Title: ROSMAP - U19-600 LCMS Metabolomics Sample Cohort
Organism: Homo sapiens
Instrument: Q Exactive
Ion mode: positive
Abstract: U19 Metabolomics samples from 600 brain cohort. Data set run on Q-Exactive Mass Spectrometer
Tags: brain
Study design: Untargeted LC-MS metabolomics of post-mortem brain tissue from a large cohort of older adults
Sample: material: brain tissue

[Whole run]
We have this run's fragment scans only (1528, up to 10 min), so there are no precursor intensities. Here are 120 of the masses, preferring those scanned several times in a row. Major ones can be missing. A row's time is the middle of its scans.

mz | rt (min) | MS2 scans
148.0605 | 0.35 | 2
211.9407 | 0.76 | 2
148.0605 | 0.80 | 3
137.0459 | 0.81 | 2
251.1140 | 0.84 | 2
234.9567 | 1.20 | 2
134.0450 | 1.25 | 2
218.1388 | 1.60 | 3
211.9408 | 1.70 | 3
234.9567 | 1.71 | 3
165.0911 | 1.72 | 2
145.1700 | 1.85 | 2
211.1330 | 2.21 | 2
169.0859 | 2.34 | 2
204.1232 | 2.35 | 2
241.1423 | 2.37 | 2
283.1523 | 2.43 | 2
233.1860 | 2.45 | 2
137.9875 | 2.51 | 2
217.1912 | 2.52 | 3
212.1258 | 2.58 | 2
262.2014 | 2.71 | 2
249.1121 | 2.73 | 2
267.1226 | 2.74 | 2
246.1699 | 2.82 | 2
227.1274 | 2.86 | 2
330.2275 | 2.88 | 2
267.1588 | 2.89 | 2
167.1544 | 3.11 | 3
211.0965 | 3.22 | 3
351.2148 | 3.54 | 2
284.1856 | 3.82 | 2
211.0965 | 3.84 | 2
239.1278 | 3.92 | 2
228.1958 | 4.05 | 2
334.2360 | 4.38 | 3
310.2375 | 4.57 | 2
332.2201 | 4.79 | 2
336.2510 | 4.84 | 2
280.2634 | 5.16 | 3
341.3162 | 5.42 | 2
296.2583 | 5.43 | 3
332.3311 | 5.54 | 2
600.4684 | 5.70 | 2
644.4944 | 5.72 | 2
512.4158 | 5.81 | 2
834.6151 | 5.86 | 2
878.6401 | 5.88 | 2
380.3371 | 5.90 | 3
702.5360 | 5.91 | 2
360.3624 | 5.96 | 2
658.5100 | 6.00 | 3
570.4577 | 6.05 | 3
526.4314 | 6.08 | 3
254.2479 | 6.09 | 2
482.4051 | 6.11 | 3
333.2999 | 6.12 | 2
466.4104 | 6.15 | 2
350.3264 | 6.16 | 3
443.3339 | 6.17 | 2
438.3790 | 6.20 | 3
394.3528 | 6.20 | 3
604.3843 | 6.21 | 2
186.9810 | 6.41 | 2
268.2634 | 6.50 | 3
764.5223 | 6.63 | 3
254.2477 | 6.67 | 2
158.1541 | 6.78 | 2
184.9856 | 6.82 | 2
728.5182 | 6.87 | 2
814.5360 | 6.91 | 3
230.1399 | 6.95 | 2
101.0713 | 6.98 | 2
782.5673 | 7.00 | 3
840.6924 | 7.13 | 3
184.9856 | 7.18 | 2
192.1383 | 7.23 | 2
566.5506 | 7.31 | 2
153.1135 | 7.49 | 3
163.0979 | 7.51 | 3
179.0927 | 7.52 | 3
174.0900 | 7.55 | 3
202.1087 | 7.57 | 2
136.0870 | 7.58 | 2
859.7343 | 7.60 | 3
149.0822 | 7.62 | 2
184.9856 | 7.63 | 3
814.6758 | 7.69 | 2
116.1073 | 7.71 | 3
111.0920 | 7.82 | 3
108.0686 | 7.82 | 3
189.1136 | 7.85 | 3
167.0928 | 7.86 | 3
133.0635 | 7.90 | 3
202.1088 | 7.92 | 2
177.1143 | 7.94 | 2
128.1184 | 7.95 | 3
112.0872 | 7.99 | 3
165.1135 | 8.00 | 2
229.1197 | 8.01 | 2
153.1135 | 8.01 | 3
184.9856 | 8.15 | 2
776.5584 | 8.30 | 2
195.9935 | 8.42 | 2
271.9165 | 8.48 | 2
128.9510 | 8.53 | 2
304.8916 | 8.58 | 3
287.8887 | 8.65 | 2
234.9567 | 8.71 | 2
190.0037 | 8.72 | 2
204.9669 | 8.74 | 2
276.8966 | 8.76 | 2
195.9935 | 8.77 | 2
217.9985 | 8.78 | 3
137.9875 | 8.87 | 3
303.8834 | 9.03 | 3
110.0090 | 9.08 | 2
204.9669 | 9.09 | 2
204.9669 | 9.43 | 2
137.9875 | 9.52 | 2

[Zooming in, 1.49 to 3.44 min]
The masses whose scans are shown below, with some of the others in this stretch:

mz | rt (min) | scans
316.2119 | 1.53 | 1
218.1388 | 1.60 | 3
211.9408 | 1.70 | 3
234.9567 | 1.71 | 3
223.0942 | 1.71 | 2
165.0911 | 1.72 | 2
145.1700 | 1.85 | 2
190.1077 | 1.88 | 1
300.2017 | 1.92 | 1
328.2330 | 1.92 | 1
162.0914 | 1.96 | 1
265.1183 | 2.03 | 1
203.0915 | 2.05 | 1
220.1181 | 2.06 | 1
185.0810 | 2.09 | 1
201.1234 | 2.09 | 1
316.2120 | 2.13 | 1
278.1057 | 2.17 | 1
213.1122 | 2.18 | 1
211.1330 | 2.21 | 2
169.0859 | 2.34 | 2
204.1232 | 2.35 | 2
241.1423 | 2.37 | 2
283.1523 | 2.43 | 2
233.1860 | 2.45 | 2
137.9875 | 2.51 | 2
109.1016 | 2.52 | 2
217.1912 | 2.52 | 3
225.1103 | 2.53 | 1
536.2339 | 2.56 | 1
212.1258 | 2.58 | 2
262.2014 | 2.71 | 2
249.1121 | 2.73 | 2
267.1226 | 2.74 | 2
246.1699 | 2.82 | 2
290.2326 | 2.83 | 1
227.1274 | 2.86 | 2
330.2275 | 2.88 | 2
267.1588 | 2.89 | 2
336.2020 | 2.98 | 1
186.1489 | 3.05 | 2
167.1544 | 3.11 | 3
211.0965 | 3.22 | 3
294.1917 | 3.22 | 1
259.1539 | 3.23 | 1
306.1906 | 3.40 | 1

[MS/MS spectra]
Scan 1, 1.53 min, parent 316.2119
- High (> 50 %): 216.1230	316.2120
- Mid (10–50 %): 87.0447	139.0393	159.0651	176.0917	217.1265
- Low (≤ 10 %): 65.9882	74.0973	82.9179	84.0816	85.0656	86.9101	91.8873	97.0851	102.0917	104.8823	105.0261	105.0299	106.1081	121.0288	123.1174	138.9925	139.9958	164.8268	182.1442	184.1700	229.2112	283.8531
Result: Fragment formulas: 216.1230 C10H18NO4+, 159.0651 C7H11O4+. Ion formula C16H30NO5+; adduct and structure open.
Ranked candidates for C16H29NO5 [M+H]+: COC(=O)CCC(=O)OCCN1C(C)(C)CC(O)CC1(C)C 0.21 | CC1(C)CC(O)CC(C)(C)N1CCOC(=O)CCCC(=O)O (in silico) 0.06 | C=C(CC(=O)OC)OOCCN1C(C)(C)CC(O)CC1(C)C 0.05 | COC(=O)CCC(=O)OCCN1C(C)(C)CCC(O)C1(C)C 0.04 | none of these 0.64

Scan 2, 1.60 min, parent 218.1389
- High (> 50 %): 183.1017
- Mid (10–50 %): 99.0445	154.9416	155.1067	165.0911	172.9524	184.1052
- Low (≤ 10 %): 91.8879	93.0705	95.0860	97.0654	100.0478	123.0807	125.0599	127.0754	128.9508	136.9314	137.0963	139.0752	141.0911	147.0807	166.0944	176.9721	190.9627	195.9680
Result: Fragment formulas: 183.1017 C10H15O3+, 165.0911 C10H13O2+, 99.0445 C5H7O2+. C10H20NO4+; most likely C10H16O4 as [M+NH4]+. No structure assigned.
Ranked candidates for C10H16O4 [M+NH4]+: 6,9-dioxo-decanoic acid, CC(=O)CCC(=O)CCCCC(=O)O 0.17 | none of these 0.83

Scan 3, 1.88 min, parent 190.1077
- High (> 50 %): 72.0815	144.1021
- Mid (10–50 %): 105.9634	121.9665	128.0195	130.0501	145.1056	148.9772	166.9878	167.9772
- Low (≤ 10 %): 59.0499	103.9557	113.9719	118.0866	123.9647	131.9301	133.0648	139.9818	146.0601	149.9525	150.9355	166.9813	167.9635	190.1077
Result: Assigned product ions: 144.1021 C7H14NO2+, 130.0501 C5H8NO3+, 118.0866 C5H12NO2+, 72.0815 C4H10N+, 59.0499 C3H7O+. Ion formula C8H16NO4+; adduct and structure open.

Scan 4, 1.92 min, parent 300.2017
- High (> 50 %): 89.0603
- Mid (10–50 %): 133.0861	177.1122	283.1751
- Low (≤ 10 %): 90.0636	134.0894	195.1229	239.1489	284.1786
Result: Peaks explained: 283.1751 C12H27O7+, 133.0861 C6H13O3+, 89.0603 C4H9O2+. Hexaethylene glycol, OCCOCCOCCOCCOCCOCCO; C12H26O7, [M+NH4]+. No standard was run.
Ranked candidates for C12H26O7 [M+NH4]+: Hexaethylene glycol, OCCOCCOCCOCCOCCOCCO 0.94 | none of these 0.06

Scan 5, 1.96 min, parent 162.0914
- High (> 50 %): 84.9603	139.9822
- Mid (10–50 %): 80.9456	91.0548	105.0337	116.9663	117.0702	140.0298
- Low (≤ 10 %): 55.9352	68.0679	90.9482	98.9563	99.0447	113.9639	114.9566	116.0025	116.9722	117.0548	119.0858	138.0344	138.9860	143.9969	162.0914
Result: Losses from the precursor: CH3NO to 117.0702. Ion formula C10H12NO+; adduct and structure open. May be an in-source fragment. Some main peaks are unassigned, so the spectrum may be mixed.

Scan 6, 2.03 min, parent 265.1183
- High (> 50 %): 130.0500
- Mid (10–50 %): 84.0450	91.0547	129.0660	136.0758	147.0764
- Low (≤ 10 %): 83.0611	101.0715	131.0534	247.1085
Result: Fragments: 136.0758 C8H10NO+, 130.0500 C5H8NO3+, 84.0450 C4H6NO+. Putatively Phenylacetylglutamine (C13H16N2O4, [M+H]+): NC(=O)CCC(NC(=O)Cc1ccccc1)C(=O)O

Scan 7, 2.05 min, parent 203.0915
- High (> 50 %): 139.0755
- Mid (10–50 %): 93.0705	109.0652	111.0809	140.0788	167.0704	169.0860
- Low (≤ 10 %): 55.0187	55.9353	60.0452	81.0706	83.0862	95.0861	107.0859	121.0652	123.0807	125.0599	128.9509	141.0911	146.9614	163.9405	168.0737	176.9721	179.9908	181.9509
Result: Peaks explained: 167.0704 C9H11O3+, 139.0755 C8H11O2+, 111.0809 C7H11O+. C9H15O5+; most likely C9H14O5 as [M+H]+. No structure assigned.

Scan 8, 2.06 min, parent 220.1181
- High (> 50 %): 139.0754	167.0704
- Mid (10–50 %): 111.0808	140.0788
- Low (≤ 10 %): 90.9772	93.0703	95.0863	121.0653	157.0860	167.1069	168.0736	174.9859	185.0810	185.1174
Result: Comes out with scan 7, and the two masses fit one molecule, C9H14O5, as [M+H]+ there and [M+NH4]+ here. The ion is then C9H18NO5+.
Ranked candidates for C9H14O5 [M+NH4]+: 4-oxononanedioic acid, O=C(O)CCCCC(=O)CCC(=O)O 0.11 | 5-oxononanedioic acid, O=C(O)CCCC(=O)CCCC(=O)O 0.05 | none of these 0.84

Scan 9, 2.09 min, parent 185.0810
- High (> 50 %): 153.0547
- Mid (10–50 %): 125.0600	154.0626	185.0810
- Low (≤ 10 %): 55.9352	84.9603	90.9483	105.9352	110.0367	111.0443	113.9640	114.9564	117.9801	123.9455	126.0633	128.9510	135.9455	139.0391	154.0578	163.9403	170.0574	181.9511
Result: C9H13O4+; most likely C9H12O4 as [M+H]+. No structure assigned.
Ranked candidates for C9H12O4 [M+H]+: 3,4,5-Trimethoxyphenol, COc1cc(O)cc(OC)c1OC 0.28 | 2,4,5-trimethoxyphenol, COc1cc(OC)c(OC)cc1O 0.14 | 2,4,6-Trimethoxyphenol, COc1cc(OC)c(O)c(OC)c1 0.03 | none of these 0.55

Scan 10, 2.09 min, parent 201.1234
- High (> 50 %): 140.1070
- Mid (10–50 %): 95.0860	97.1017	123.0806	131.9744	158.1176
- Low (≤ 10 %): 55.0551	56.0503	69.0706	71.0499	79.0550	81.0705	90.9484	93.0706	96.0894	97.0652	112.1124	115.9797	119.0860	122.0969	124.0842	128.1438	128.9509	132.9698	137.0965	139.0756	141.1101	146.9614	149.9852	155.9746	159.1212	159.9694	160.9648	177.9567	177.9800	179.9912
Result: Ion formula C9H17N2O3+; adduct and structure open.

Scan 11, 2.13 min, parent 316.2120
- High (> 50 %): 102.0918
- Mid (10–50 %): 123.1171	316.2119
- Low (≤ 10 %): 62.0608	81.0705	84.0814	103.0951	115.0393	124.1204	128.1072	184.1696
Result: Assigned product ions: 123.1171 C9H15+, 102.0918 C5H12NO+. C16H30NO5+; most likely C16H29NO5 as [M+H]+. No structure assigned. Likely class: Fatty Acyls.
Ranked candidates for C16H29NO5 [M+H]+: COC(=O)CCC(=O)OCCN1C(C)(C)CC(O)CC1(C)C 0.11 | CC1(C)CC(OC(=O)CCCC(=O)O)CC(C)(C)N1CCO (in silico) 0.03 | COC(=O)CCC(=O)OC1CC(C)(C)N(CCO)C(C)(C)C1 (in silico) 0.03 | none of these 0.83

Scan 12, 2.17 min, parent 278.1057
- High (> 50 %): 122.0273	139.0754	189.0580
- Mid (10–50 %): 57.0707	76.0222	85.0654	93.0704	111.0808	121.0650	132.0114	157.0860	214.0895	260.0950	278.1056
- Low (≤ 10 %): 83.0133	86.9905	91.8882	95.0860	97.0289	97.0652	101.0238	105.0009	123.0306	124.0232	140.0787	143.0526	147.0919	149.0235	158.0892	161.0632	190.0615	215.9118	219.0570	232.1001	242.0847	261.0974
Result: Assigned product ions: 189.0580 C8H13O3S+, 139.0754 C8H11O2+, 122.0273 C3H8NO2S+. C11H20NO5S+; most likely C11H19NO5S as [M+H]+. No structure assigned.

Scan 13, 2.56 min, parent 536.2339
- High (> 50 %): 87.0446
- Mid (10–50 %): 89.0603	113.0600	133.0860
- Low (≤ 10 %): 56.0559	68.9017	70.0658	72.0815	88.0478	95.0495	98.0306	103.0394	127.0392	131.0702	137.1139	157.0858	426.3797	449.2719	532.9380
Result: C23H38NO13+; most likely C23H34O13 as [M+NH4]+. No structure assigned. This scan alone may not settle the call.

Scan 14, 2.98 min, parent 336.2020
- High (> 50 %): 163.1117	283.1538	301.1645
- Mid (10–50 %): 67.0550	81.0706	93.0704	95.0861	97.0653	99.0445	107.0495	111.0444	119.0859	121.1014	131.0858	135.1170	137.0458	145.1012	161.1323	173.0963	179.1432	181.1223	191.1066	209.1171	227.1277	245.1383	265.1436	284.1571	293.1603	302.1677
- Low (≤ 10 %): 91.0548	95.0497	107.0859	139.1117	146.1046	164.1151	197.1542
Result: Losses from the precursor: H2O + NH3 to 301.1645, C3H9NO2 to 245.1383. Assigned product ions: 301.1645 C15H25O6+, 245.1383 C12H21O5+, 163.1117 C11H15O+, 121.1014 C9H13+. C15H30NO7+; most likely C15H26O7 as [M+NH4]+. No structure assigned.

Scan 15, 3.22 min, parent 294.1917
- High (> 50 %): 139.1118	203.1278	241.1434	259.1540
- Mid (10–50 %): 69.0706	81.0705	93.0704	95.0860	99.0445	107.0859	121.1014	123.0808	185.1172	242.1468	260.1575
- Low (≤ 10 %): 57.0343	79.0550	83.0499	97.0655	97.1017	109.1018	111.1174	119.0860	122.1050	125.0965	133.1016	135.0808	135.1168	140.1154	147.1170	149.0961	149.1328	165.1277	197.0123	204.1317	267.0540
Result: Losses from the precursor: C3H9NO2 to 203.1278. Assigned product ions: 259.1540 C13H23O5+, 241.1434 C13H21O4+, 203.1278 C10H19O4+, 139.1118 C9H15O+. Probably MG 10:1;O2, C13H24O6, as [M+NH4]+.

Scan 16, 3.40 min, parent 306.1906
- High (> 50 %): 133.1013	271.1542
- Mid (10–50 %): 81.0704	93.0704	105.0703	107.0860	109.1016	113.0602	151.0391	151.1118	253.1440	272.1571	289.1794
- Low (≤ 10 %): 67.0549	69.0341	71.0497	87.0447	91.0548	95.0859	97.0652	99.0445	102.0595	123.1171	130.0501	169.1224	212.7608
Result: Losses from the precursor: H2O + NH3 to 271.1542. Ion formula probably C14H28NO6+. This scan alone may not settle the call.

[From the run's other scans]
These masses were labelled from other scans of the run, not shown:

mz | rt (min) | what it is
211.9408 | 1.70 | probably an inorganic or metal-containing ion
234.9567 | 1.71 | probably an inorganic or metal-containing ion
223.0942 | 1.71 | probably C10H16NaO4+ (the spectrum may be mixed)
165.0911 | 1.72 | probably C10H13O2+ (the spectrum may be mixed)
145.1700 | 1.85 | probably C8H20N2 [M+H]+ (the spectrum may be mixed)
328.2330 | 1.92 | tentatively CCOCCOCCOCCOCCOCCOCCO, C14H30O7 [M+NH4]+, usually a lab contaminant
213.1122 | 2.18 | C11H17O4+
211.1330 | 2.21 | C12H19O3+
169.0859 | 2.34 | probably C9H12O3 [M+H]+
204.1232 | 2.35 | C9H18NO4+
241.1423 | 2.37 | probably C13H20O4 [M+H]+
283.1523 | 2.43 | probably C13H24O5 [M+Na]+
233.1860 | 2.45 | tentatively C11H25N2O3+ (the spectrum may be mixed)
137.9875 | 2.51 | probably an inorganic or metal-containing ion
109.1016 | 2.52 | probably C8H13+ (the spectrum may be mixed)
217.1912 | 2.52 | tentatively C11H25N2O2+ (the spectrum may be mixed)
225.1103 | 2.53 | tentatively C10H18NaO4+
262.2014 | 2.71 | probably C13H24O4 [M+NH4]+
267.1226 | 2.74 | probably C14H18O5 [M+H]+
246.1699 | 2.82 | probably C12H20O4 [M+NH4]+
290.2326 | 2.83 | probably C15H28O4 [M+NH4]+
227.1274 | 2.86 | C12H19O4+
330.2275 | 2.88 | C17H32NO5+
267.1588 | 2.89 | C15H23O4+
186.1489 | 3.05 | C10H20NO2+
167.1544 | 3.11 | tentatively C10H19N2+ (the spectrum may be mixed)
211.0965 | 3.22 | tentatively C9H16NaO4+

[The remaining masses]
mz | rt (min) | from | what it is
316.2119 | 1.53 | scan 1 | C16H30NO5+
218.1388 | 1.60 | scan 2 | probably C10H16O4 [M+NH4]+
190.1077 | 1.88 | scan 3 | C8H16NO4+
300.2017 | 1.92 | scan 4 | Hexaethylene glycol, C12H26O7 [M+NH4]+, usually a lab contaminant
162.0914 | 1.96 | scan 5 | probably C10H12NO+ (the spectrum may be mixed)
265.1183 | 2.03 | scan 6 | putatively Phenylacetylglutamine, C13H16N2O4 [M+H]+
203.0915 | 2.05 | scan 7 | probably C9H14O5 [M+H]+
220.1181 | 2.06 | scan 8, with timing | probably [M+NH4]+ of the molecule that gives 203.0915 (C9H14O5)
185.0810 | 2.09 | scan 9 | probably C9H12O4 [M+H]+
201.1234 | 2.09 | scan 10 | C9H17N2O3+
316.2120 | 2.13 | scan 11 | probably C16H29NO5 [M+H]+
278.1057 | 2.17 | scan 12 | probably C11H19NO5S [M+H]+
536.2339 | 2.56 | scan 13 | probably C23H34O13 [M+NH4]+
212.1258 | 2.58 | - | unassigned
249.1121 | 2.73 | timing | probably [M+H-H2O]+ of the molecule that gives 267.1226 (C14H18O5)
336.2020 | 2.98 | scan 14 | probably C15H26O7 [M+NH4]+
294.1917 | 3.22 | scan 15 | likely MG 10:1;O2, C13H24O6 [M+NH4]+
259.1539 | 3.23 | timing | probably [M+H-H2O]+ of the molecule that gives 294.1917 (likely MG 10:1;O2)
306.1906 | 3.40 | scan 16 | tentatively C14H28NO6+

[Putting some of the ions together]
- At 2.05 min, 2 masses probably come from one molecule, C9H14O5: 203.0915 [M+H]+ and 220.1181 [M+NH4]+.
- At 2.74 min, 2 masses probably come from one molecule, C14H18O5: 267.1226 [M+H]+ and 249.1121 [M+H-H2O]+.
- At 3.22 min, 2 masses probably come from one molecule, likely MG 10:1;O2 (C13H24O6): 294.1917 [M+NH4]+ and 259.1539 [M+H-H2O]+.